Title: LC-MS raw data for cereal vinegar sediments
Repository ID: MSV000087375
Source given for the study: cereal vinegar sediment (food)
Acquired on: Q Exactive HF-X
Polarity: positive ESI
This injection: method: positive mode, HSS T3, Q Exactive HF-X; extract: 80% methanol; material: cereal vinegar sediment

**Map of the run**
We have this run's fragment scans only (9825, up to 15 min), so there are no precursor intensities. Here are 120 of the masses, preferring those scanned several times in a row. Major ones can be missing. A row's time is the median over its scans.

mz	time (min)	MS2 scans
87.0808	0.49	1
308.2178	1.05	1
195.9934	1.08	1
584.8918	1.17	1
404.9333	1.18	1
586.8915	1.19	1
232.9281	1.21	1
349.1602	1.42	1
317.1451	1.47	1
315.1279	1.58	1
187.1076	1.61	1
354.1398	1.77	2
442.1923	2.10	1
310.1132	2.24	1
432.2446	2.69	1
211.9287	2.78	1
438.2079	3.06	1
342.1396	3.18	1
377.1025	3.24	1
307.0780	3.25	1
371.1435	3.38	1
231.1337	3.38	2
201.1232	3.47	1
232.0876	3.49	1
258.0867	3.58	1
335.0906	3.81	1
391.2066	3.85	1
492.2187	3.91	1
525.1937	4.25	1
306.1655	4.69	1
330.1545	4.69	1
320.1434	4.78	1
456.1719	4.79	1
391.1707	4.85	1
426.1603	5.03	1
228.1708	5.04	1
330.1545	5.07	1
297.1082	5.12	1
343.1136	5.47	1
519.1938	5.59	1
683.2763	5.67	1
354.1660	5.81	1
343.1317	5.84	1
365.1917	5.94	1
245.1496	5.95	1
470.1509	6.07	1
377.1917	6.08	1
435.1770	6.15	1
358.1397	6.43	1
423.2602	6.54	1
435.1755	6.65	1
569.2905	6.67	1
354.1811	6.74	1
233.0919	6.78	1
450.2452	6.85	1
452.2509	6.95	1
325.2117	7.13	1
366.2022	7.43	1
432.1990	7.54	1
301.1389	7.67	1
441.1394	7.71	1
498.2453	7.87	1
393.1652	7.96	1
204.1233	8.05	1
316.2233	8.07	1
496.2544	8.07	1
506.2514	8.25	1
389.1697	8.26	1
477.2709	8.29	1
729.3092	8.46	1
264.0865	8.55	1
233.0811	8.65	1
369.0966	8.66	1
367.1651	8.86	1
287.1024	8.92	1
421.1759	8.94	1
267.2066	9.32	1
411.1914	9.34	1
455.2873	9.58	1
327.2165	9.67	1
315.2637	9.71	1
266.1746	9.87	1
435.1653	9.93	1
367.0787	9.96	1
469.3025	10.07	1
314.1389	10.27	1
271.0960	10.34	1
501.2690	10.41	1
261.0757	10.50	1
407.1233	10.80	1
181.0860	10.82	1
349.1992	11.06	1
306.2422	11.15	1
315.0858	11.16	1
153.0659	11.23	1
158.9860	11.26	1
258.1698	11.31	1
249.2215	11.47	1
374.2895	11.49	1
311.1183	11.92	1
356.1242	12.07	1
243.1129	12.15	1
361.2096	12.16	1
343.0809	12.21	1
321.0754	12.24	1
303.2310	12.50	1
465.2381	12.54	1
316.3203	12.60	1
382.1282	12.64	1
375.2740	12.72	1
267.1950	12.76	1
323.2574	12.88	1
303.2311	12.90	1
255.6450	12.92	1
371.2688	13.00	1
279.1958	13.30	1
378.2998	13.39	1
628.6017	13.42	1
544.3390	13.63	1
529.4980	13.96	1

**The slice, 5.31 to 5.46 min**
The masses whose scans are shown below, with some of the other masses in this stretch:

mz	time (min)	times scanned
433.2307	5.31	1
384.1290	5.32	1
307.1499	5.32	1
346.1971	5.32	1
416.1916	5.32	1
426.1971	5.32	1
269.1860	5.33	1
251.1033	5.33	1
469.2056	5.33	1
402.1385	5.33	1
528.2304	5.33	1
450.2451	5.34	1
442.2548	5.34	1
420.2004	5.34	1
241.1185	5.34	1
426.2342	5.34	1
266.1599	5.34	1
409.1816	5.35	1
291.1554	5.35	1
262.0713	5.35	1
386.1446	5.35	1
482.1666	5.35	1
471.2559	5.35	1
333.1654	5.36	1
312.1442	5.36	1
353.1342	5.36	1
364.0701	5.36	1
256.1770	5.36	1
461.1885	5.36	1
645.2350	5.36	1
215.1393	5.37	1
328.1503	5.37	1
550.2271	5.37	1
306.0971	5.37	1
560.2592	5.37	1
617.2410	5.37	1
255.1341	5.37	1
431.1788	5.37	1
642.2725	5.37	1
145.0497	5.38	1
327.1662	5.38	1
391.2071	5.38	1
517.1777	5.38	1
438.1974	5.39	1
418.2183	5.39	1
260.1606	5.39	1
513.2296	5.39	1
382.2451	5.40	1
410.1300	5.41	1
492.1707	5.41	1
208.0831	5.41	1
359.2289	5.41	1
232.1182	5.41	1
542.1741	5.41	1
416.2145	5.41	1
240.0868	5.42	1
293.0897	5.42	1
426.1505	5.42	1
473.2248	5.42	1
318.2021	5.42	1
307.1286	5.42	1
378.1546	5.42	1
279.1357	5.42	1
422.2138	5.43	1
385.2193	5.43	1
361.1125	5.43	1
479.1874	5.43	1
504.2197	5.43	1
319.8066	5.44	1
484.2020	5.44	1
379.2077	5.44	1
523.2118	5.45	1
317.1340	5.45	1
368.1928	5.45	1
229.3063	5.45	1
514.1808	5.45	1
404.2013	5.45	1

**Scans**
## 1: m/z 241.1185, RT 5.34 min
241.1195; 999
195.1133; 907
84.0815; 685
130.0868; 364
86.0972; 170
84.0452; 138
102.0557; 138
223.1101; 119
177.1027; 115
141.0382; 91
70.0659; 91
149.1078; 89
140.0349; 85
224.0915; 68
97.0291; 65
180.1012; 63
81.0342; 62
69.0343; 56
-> The ion is C11H17N2O4+. Estimated probability 1.00. Class: Carboxylic acids and derivatives.
Annotated peaks:
m/z 241.1195 precursor
m/z 195.1133 C10H15N2O2+
m/z 177.1027 C10H13N2O+
m/z 149.1078 C9H13N2+
m/z 140.0349 C6H6NO3+
m/z 130.0868 C6H12NO2+
m/z 102.0557 C4H8NO2+
m/z 97.0291 C5H5O2+
m/z 86.0972 C5H12N+
m/z 84.0815 C5H10N+
m/z 84.0452 C4H6NO+
m/z 81.0342 C5H5O+
m/z 70.0659 C4H8N+
m/z 69.0343 C4H5O+

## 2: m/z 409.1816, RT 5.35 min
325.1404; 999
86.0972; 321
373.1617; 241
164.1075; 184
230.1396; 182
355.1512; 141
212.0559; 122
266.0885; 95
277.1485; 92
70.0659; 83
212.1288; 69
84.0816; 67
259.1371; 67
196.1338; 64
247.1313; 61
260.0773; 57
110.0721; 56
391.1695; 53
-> Likely formula C16H28N2O10 ([M+H]+, ion C16H29N2O10+). Estimated probability 0.95.
Candidates for C16H28N2O10 [M+H]+, with the chance of each:
N-(1-deoxyfructos-1-yl)-isoleucyl-aspartate, CCC(C)C(NCC1(O)OCC(O)C(O)C1O)C(=O)NC(CC(=O)O)C(=O)O, p=0.24
CC(C)CC(NCC(=O)C(O)C(O)C(O)CO)C(=O)NC(CC(=O)O)C(=O)O (in silico), p=0.04
other, p=0.72
Annotated peaks:
m/z 373.1617 C16H25N2O8+
m/z 355.1512 C16H23N2O7+
m/z 325.1404 C15H21N2O6+
m/z 266.0885 C9H16NO8+
m/z 260.0773 C10H14NO7+
m/z 230.1396 C11H20NO4+
m/z 212.1288 C11H18NO3+
m/z 212.0559 C9H10NO5+
m/z 196.1338 C11H18NO2+
m/z 164.1075 C10H14NO+
m/z 86.0972 C5H12N+
m/z 84.0816 C5H10N+
m/z 70.0659 C4H8N+

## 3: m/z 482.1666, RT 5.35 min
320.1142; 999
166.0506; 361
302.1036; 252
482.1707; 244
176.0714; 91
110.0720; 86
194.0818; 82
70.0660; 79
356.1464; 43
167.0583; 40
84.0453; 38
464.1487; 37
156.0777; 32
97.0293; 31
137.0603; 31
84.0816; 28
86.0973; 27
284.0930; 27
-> Ion formula probably C22H28NO11+. Estimated probability 0.84.
Annotated peaks:
m/z 482.1707 precursor
m/z 320.1142 C16H18NO6+
m/z 302.1036 C16H16NO5+
m/z 194.0818 C10H12NO3+
m/z 176.0714 C10H10NO2+
m/z 166.0506 C8H8NO3+
m/z 70.0660 C4H8N+

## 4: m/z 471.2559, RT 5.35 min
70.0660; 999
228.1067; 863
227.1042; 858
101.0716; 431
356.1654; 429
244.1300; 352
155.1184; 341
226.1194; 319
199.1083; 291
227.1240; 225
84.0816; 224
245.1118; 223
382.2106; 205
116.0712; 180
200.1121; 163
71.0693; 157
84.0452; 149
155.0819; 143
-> Ion formula probably C20H35N6O7+. Estimated probability 0.59.
Annotated peaks:
m/z 382.2106 C17H28N5O5+
m/z 244.1300 C10H18N3O4+
m/z 227.1240 C7H19N2O6+
m/z 226.1194 C10H16N3O3+
m/z 199.1083 C9H15N2O3+
m/z 155.1184 C8H15N2O+
m/z 155.0819 C7H11N2O2+
m/z 116.0712 C5H10NO2+
m/z 101.0716 C4H9N2O+
m/z 84.0816 C5H10N+
m/z 84.0452 C4H6NO+
m/z 70.0660 C4H8N+

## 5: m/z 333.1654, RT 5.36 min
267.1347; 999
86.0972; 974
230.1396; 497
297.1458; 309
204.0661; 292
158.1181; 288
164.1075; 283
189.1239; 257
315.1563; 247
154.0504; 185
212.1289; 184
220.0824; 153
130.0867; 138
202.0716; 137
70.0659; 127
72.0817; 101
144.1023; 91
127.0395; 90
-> The ion is C14H25N2O7+. Estimated probability 0.99. Class: Carboxylic acids and derivatives.
Annotated peaks:
m/z 315.1563 C14H23N2O6+
m/z 297.1458 C14H21N2O5+
m/z 267.1347 C13H19N2O4+
m/z 230.1396 C11H20NO4+
m/z 220.0824 C8H14NO6+
m/z 212.1289 C11H18NO3+
m/z 204.0661 C11H10NO3+
m/z 202.0716 C8H12NO5+
m/z 189.1239 C8H17N2O3+
m/z 164.1075 C10H14NO+
m/z 158.1181 C8H16NO2+
m/z 154.0504 C7H8NO3+
m/z 144.1023 C7H14NO2+
m/z 130.0867 C6H12NO2+
m/z 127.0395 C6H7O3+
m/z 86.0972 C5H12N+
m/z 72.0817 C4H10N+
m/z 70.0659 C4H8N+

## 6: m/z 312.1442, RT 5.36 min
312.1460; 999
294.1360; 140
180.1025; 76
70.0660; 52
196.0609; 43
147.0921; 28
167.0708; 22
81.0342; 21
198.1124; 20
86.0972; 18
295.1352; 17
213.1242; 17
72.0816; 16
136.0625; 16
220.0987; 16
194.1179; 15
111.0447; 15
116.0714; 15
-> Ion formula probably C15H22NO6+. Estimated probability 0.81.
Annotated peaks:
m/z 312.1460 precursor
m/z 294.1360 C15H20NO5+
m/z 220.0987 C12H14NO3+
m/z 198.1124 C10H16NO3+
m/z 196.0609 C9H10NO4+
m/z 194.1179 C11H16NO2+
m/z 180.1025 C10H14NO2+
m/z 167.0708 C9H11O3+
m/z 116.0714 C5H10NO2+
m/z 111.0447 C6H7O2+
m/z 86.0972 C5H12N+
m/z 81.0342 C5H5O+
m/z 72.0816 C4H10N+
m/z 70.0660 C4H8N+

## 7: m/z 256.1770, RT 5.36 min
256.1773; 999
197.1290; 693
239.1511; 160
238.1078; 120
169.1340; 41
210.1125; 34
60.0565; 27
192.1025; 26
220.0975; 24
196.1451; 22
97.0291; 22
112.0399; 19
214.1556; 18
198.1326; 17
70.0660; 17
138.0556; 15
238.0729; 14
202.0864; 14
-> Likely formula C11H21N5O2 ([M+H]+, ion C11H22N5O2+). Estimated probability 0.94. Class: Carboxylic acids and derivatives.
Annotated peaks:
m/z 256.1773 precursor
m/z 239.1511 C11H19N4O2+
m/z 197.1290 C10H17N2O2+
m/z 169.1340 C9H17N2O+

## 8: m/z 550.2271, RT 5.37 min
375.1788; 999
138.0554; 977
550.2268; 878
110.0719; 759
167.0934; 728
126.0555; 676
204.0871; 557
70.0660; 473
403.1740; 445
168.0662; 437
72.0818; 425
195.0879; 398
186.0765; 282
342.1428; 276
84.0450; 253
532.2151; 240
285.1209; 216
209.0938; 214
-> Small ions: 168.0662 C8H10NO3+, 167.0934 C7H11N4O+, 138.0554 C7H8NO2+, 126.0555 C6H8NO2+, 110.0719 C5H8N3+, 84.0450 C4H6NO+, 72.0818 C4H10N+, 70.0660 C4H8N+.

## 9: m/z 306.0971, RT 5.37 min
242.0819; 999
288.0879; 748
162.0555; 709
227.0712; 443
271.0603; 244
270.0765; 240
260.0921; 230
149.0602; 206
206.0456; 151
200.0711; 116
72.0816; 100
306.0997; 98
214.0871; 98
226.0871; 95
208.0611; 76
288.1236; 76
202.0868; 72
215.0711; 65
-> Likely formula C15H15NO6 ([M+H]+, ion C15H16NO6+). Estimated probability 0.97.
Annotated peaks:
m/z 306.0997 precursor
m/z 288.0879 C15H14NO5+
m/z 271.0603 C15H11O5+
m/z 270.0765 C15H12NO4+
m/z 260.0921 C14H14NO4+
m/z 242.0819 C14H12NO3+
m/z 227.0712 C14H11O3+
m/z 226.0871 C14H12NO2+
m/z 215.0711 C13H11O3+
m/z 214.0871 C13H12NO2+
m/z 208.0611 C10H10NO4+
m/z 206.0456 C10H8NO4+
m/z 202.0868 C12H12NO2+
m/z 200.0711 C12H10NO2+
m/z 162.0555 C9H8NO2+
m/z 149.0602 C9H9O2+
m/z 72.0816 C4H10N+

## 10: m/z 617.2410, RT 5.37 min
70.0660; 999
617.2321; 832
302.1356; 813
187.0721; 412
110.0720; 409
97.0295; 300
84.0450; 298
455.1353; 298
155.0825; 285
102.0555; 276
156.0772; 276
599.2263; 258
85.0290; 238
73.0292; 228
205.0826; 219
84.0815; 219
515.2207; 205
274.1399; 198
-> Small ions: 156.0772 C6H10N3O2+, 155.0825 C7H11N2O2+, 110.0720 C5H8N3+, 102.0555 C4H8NO2+, 85.0290 C4H5O2+, 84.0815 C5H10N+, 84.0450 C4H6NO+, 73.0292 C3H5O2+, 70.0660 C4H8N+.

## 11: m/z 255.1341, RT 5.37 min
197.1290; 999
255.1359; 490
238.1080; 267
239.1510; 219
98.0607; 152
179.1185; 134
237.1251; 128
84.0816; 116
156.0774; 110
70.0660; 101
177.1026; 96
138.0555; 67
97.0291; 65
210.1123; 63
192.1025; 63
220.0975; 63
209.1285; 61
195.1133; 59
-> The ion is C12H19N2O4+. Estimated probability 0.97.
Annotated peaks:
m/z 255.1359 precursor
m/z 238.1080 C12H16NO4+
m/z 237.1251 C12H17N2O3+
m/z 220.0975 C12H14NO3+
m/z 209.1285 C11H17N2O2+
m/z 197.1290 C10H17N2O2+
m/z 195.1133 C10H15N2O2+
m/z 192.1025 C11H14NO2+
m/z 179.1185 C10H15N2O+
m/z 177.1026 C10H13N2O+
m/z 138.0555 C7H8NO2+
m/z 98.0607 C5H8NO+
m/z 97.0291 C5H5O2+
m/z 84.0816 C5H10N+
m/z 70.0660 C4H8N+

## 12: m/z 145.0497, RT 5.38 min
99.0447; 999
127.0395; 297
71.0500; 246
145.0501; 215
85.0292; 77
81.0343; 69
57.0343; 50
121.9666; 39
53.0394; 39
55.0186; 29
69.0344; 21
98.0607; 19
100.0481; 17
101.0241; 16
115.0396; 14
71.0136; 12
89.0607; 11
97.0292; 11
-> The ion is C6H9O4+. Estimated probability 1.00.
Annotated peaks:
m/z 145.0501 precursor
m/z 127.0395 C6H7O3+
m/z 99.0447 C5H7O2+
m/z 85.0292 C4H5O2+
m/z 81.0343 C5H5O+
m/z 71.0500 C4H7O+
m/z 57.0343 C3H5O+

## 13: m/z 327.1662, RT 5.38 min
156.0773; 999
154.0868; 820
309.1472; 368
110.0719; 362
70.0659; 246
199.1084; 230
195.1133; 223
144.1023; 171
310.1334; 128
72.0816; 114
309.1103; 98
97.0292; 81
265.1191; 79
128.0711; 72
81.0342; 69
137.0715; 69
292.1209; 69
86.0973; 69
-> Small ions: 156.0773 C6H10N3O2+, 154.0868 C8H12NO2+, 144.1023 C7H14NO2+, 137.0715 C7H9N2O+, 128.0711 C6H10NO2+, 110.0719 C5H8N3+, 97.0292 C5H5O2+, 86.0973 C5H12N+, 81.0342 C5H5O+, 72.0816 C4H10N+, 70.0659 C4H8N+.

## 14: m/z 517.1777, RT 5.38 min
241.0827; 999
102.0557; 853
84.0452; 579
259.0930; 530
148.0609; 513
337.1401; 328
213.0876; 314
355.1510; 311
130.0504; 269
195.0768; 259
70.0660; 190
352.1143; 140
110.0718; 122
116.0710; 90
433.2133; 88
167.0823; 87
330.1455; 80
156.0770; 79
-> The ion is C20H29N4O12+. Estimated probability 0.99.
Annotated peaks:
m/z 355.1510 C16H23N2O7+
m/z 352.1143 C15H18N3O7+
m/z 337.1401 C16H21N2O6+
m/z 330.1455 C17H20N3O4+
m/z 259.0930 C10H15N2O6+
m/z 241.0827 C10H13N2O5+
m/z 213.0876 C9H13N2O4+
m/z 195.0768 C9H11N2O3+
m/z 167.0823 C8H11N2O2+
m/z 156.0770 C6H10N3O2+
m/z 148.0609 C5H10NO4+
m/z 130.0504 C5H8NO3+
m/z 116.0710 C5H10NO2+
m/z 110.0718 C5H8N3+
m/z 102.0557 C4H8NO2+
m/z 84.0452 C4H6NO+
m/z 70.0660 C4H8N+

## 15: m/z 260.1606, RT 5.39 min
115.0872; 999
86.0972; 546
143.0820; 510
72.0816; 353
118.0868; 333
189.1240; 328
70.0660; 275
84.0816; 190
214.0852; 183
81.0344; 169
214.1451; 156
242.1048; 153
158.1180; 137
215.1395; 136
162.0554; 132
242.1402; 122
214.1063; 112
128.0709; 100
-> Likely formula C11H21N3O4 ([M+H]+, ion C11H22N3O4+). Estimated probability 0.94.
Annotated peaks:
m/z 215.1395 C10H19N2O3+
m/z 189.1240 C8H17N2O3+
m/z 158.1180 C8H16NO2+
m/z 143.0820 C6H11N2O2+
m/z 128.0709 C6H10NO2+
m/z 118.0868 C5H12NO2+
m/z 115.0872 C5H11N2O+
m/z 86.0972 C5H12N+
m/z 84.0816 C5H10N+
m/z 81.0344 C5H5O+
m/z 72.0816 C4H10N+
m/z 70.0660 C4H8N+

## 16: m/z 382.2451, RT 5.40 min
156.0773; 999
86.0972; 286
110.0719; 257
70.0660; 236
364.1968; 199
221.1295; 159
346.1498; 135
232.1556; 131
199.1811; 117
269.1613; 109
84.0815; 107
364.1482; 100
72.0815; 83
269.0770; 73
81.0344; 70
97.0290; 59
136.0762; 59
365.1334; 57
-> Likely formula C18H31N5O4 ([M+H]+, ion C18H32N5O4+). Estimated probability 0.97. Class: Polypeptides.
Annotated peaks:
m/z 269.1613 C12H21N4O3+
m/z 232.1556 C11H22NO4+
m/z 221.1295 C12H17N2O2+
m/z 199.1811 C11H23N2O+
m/z 156.0773 C6H10N3O2+
m/z 136.0762 C8H10NO+
m/z 110.0719 C5H8N3+
m/z 97.0290 C5H5O2+
m/z 86.0972 C5H12N+
m/z 84.0815 C5H10N+
m/z 81.0344 C5H5O+
m/z 72.0815 C4H10N+
m/z 70.0660 C4H8N+

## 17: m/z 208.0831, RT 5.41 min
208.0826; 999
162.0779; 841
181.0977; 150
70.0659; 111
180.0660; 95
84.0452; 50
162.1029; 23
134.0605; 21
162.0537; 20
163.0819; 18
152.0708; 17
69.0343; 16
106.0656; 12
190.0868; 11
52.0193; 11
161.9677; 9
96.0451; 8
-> Precursor ion composition C8H10N5O2+; no structure assigned.
Annotated peaks:
m/z 208.0826 precursor
m/z 162.0779 C7H8N5+
m/z 84.0452 C4H6NO+
m/z 70.0659 C4H8N+

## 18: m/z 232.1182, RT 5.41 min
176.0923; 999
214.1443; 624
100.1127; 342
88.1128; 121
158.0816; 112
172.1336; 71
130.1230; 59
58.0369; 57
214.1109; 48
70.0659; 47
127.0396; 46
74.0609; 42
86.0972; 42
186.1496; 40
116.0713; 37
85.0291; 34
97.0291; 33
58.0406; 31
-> Ion formula probably C11H14N5O+. Possibly formed in the source.

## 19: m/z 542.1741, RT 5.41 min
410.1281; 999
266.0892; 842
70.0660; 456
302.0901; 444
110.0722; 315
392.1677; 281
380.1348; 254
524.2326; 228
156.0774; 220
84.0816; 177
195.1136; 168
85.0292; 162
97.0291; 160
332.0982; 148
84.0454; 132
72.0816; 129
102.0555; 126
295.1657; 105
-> Small ions: 156.0774 C6H10N3O2+, 102.0555 C4H8NO2+, 97.0291 C5H5O2+, 85.0292 C4H5O2+, 84.0816 C5H10N+, 84.0454 C4H6NO+, 72.0816 C4H10N+, 70.0660 C4H8N+. Ranked ion formulas (unconfirmed): C30H28N3O5S+ 0.31.

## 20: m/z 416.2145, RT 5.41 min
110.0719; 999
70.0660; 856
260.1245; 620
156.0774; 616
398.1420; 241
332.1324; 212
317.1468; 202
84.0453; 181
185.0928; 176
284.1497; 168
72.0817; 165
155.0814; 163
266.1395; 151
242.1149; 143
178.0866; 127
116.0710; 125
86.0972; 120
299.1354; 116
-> Small ions: 156.0774 C6H10N3O2+, 116.0710 C5H10NO2+, 110.0719 C5H8N3+, 86.0972 C5H12N+, 84.0453 C4H6NO+, 72.0817 C4H10N+, 70.0660 C4H8N+.

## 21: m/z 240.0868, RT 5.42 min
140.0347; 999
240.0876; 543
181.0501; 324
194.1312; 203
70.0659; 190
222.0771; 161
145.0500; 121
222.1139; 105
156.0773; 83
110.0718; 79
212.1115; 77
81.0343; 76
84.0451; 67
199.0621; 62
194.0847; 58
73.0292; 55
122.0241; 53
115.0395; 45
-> The ion is C11H14NO5+. Estimated probability 0.99.
Annotated peaks:
m/z 240.0876 precursor
m/z 222.0771 C11H12NO4+
m/z 181.0501 C9H9O4+
m/z 145.0500 C6H9O4+
m/z 140.0347 C6H6NO3+
m/z 122.0241 C6H4NO2+
m/z 115.0395 C5H7O3+
m/z 84.0451 C4H6NO+
m/z 81.0343 C5H5O+
m/z 73.0292 C3H5O2+
m/z 70.0659 C4H8N+

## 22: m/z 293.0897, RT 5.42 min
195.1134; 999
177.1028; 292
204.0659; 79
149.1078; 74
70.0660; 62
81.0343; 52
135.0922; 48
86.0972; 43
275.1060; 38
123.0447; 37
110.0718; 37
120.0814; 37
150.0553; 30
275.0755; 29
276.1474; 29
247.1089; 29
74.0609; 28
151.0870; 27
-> Ion formula probably C12H18KN2O4+. This ion alone may not settle the call. Estimated probability 0.88.
Annotated peaks:
m/z 204.0659 C11H10NO3+
m/z 195.1134 C10H15N2O2+
m/z 177.1028 C10H13N2O+
m/z 149.1078 C9H13N2+
m/z 135.0922 C8H11N2+
m/z 86.0972 C5H12N+
m/z 81.0343 C5H5O+
m/z 70.0660 C4H8N+

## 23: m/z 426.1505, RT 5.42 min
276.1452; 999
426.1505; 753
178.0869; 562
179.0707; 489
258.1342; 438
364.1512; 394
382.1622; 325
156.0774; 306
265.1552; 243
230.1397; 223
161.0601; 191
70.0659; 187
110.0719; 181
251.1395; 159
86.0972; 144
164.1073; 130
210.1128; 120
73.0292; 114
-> Mass differences fit CO2 to 382.1622. Ranked ion formulas (unconfirmed): C18H24N3O9+ 0.70. Top candidate: [M+H]+ of C18H23N3O9. If C18H24N3O9+: fragments: 382.1622 C17H24N3O7+, 364.1512 C17H22N3O6+, 265.1552 C14H21N2O3+, 258.1342 C12H20NO5+, 251.1395 C13H19N2O3+, 230.1397 C11H20NO4+, 210.1128 C11H16NO3+, 179.0707 C10H11O3+, 178.0869 C10H12NO2+, 164.1073 C10H14NO+, 161.0601 C10H9O2+, 156.0774 C6H10N3O2+, 110.0719 C5H8N3+, 86.0972 C5H12N+, 73.0292 C3H5O2+, 70.0659 C4H8N+.

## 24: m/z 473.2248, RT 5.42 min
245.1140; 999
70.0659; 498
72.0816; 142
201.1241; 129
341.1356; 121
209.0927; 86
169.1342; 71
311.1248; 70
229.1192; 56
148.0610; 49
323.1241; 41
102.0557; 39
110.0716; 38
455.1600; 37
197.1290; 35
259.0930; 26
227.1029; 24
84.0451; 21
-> Ion formula probably C20H33N4O9+. This spectrum alone may not be enough to confirm it. Estimated probability 0.58.
Annotated peaks:
m/z 341.1356 C15H21N2O7+
m/z 323.1241 C15H19N2O6+
m/z 311.1248 C14H19N2O6+
m/z 245.1140 C10H17N2O5+
m/z 229.1192 C10H17N2O4+
m/z 209.0927 C10H13N2O3+
m/z 201.1241 C9H17N2O3+
m/z 169.1342 C9H17N2O+
m/z 148.0610 C5H10NO4+
m/z 72.0816 C4H10N+
m/z 70.0659 C4H8N+

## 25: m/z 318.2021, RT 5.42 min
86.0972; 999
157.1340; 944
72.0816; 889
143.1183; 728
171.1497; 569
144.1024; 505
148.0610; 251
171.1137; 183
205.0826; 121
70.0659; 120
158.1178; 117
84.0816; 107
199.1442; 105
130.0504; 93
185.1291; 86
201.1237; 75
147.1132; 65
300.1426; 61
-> Likely formula C14H27N3O5 ([M+H]+, ion C14H28N3O5+). Estimated probability 0.95.
Annotated peaks:
m/z 205.0826 C7H13N2O5+
m/z 201.1237 C9H17N2O3+
m/z 199.1442 C10H19N2O2+
m/z 185.1291 C9H17N2O2+
m/z 171.1497 C9H19N2O+
m/z 171.1137 C8H15N2O2+
m/z 158.1178 C8H16NO2+
m/z 157.1340 C8H17N2O+
m/z 148.0610 C5H10NO4+
m/z 147.1132 C6H15N2O2+
m/z 144.1024 C7H14NO2+
m/z 143.1183 C7H15N2O+
m/z 130.0504 C5H8NO3+
m/z 86.0972 C5H12N+
m/z 84.0816 C5H10N+
m/z 72.0816 C4H10N+
m/z 70.0659 C4H8N+

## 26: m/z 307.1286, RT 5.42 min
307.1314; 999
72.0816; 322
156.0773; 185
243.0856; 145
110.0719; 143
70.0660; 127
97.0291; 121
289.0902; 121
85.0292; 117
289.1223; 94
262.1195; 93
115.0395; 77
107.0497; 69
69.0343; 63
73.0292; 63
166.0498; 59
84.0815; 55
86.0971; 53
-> Ion formula probably C15H19N2O5+. Estimated probability 0.72.
Annotated peaks:
m/z 307.1314 precursor
m/z 166.0498 C8H8NO3+
m/z 115.0395 C5H7O3+
m/z 107.0497 C7H7O+
m/z 97.0291 C5H5O2+
m/z 86.0971 C5H12N+
m/z 85.0292 C4H5O2+
m/z 84.0815 C5H10N+
m/z 73.0292 C3H5O2+
m/z 72.0816 C4H10N+
m/z 70.0660 C4H8N+
m/z 69.0343 C4H5O+

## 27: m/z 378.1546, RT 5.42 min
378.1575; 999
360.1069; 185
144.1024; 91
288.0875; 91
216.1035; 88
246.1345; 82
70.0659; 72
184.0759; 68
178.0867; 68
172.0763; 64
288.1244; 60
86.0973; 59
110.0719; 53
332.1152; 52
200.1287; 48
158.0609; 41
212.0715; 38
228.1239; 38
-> Mass differences fit C2H6O to 332.1152, C6H10O5 to 216.1035. Small ions: 144.1024 C7H14NO2+, 110.0719 C5H8N3+, 86.0973 C5H12N+, 70.0659 C4H8N+.

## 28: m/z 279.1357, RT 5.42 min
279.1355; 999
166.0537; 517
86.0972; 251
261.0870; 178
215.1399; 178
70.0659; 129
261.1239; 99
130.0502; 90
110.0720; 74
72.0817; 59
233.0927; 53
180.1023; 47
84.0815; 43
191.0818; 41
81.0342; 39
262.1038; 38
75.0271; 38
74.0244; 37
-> Small ions: 130.0502 C5H8NO3+, 110.0720 C5H8N3+, 86.0972 C5H12N+, 84.0815 C5H10N+, 81.0342 C5H5O+, 74.0244 C2H4NO2+, 72.0817 C4H10N+, 70.0659 C4H8N+.

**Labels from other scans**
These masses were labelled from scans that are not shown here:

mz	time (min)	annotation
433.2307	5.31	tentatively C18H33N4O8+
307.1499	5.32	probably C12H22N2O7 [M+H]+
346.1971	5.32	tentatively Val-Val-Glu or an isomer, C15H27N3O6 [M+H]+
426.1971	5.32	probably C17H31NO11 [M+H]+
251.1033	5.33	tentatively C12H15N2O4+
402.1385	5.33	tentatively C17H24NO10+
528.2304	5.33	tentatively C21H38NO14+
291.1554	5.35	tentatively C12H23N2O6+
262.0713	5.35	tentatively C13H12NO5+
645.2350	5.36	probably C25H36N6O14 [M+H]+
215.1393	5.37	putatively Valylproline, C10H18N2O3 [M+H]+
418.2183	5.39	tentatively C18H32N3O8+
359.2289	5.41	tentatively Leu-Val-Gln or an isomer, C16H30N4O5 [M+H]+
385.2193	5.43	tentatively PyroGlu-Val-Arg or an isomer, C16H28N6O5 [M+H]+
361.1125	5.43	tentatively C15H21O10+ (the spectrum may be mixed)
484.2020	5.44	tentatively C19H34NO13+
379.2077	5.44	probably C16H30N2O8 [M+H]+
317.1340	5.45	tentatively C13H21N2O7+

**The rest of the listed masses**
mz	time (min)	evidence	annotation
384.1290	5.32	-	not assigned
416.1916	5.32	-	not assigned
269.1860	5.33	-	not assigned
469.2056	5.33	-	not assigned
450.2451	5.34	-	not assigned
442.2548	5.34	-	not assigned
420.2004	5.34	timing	probably [M+K]+ of the molecule that gives 382.2451 (C18H31N5O4)
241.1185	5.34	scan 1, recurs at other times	C11H17N2O4+ (perhaps background, or a peak's tail)
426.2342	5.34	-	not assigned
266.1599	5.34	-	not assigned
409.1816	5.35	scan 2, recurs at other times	probably C16H28N2O10 [M+H]+ (perhaps background, or a peak's tail)
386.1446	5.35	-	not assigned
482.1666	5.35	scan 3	tentatively C22H28NO11+
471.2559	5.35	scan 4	tentatively C20H35N6O7+
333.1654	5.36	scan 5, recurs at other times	C14H25N2O7+ (perhaps background, or a peak's tail)
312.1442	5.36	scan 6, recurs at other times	tentatively C15H22NO6+ (perhaps background, or a peak's tail)
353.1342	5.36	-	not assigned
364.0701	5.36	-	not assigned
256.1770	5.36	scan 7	probably C11H21N5O2 [M+H]+
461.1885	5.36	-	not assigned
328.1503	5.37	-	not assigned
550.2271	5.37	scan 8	not assigned
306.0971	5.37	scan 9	probably C15H15NO6 [M+H]+
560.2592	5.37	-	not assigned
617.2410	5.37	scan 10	not assigned
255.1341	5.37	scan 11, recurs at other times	C12H19N2O4+ (perhaps background, or a peak's tail)
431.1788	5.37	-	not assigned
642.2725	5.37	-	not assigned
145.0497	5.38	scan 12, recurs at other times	C6H9O4+ (perhaps background, or a peak's tail)
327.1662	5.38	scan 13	not assigned
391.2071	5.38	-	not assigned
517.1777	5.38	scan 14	C20H29N4O12+
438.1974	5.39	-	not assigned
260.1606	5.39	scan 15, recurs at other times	probably C11H21N3O4 [M+H]+ (perhaps background, or a peak's tail)
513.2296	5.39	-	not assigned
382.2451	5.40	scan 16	probably C18H31N5O4 [M+H]+
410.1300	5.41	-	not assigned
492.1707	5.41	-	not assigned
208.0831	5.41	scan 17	C8H10N5O2+
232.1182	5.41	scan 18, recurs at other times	tentatively C11H14N5O+ (perhaps background, or a peak's tail)
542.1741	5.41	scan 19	not assigned
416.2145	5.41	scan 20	not assigned
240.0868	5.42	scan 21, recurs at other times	C11H14NO5+ (perhaps background, or a peak's tail)
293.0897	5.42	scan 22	tentatively C12H18KN2O4+
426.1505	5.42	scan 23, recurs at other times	not assigned (perhaps background, or a peak's tail)
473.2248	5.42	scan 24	tentatively C20H33N4O9+
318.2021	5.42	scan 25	probably C14H27N3O5 [M+H]+
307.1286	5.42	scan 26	tentatively C15H19N2O5+
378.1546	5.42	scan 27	not assigned
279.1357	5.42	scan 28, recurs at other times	not assigned (perhaps background, or a peak's tail)
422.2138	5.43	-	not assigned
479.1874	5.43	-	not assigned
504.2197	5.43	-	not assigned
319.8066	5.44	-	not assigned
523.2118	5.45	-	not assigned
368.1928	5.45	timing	probably [M+H-NH3]+ of the molecule that gives 385.2193 (tentatively PyroGlu-Val-Arg or an isomer)
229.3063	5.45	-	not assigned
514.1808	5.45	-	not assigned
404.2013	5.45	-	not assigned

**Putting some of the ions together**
- At 5.40 min, 2 masses probably come from one molecule, C18H31N5O4: 382.2451 [M+H]+ and 420.2004 [M+K]+.
- At 5.43 min, 2 masses probably come from one molecule, tentatively PyroGlu-Val-Arg or an isomer (C16H28N6O5): 385.2193 [M+H]+ and 368.1928 [M+H-NH3]+.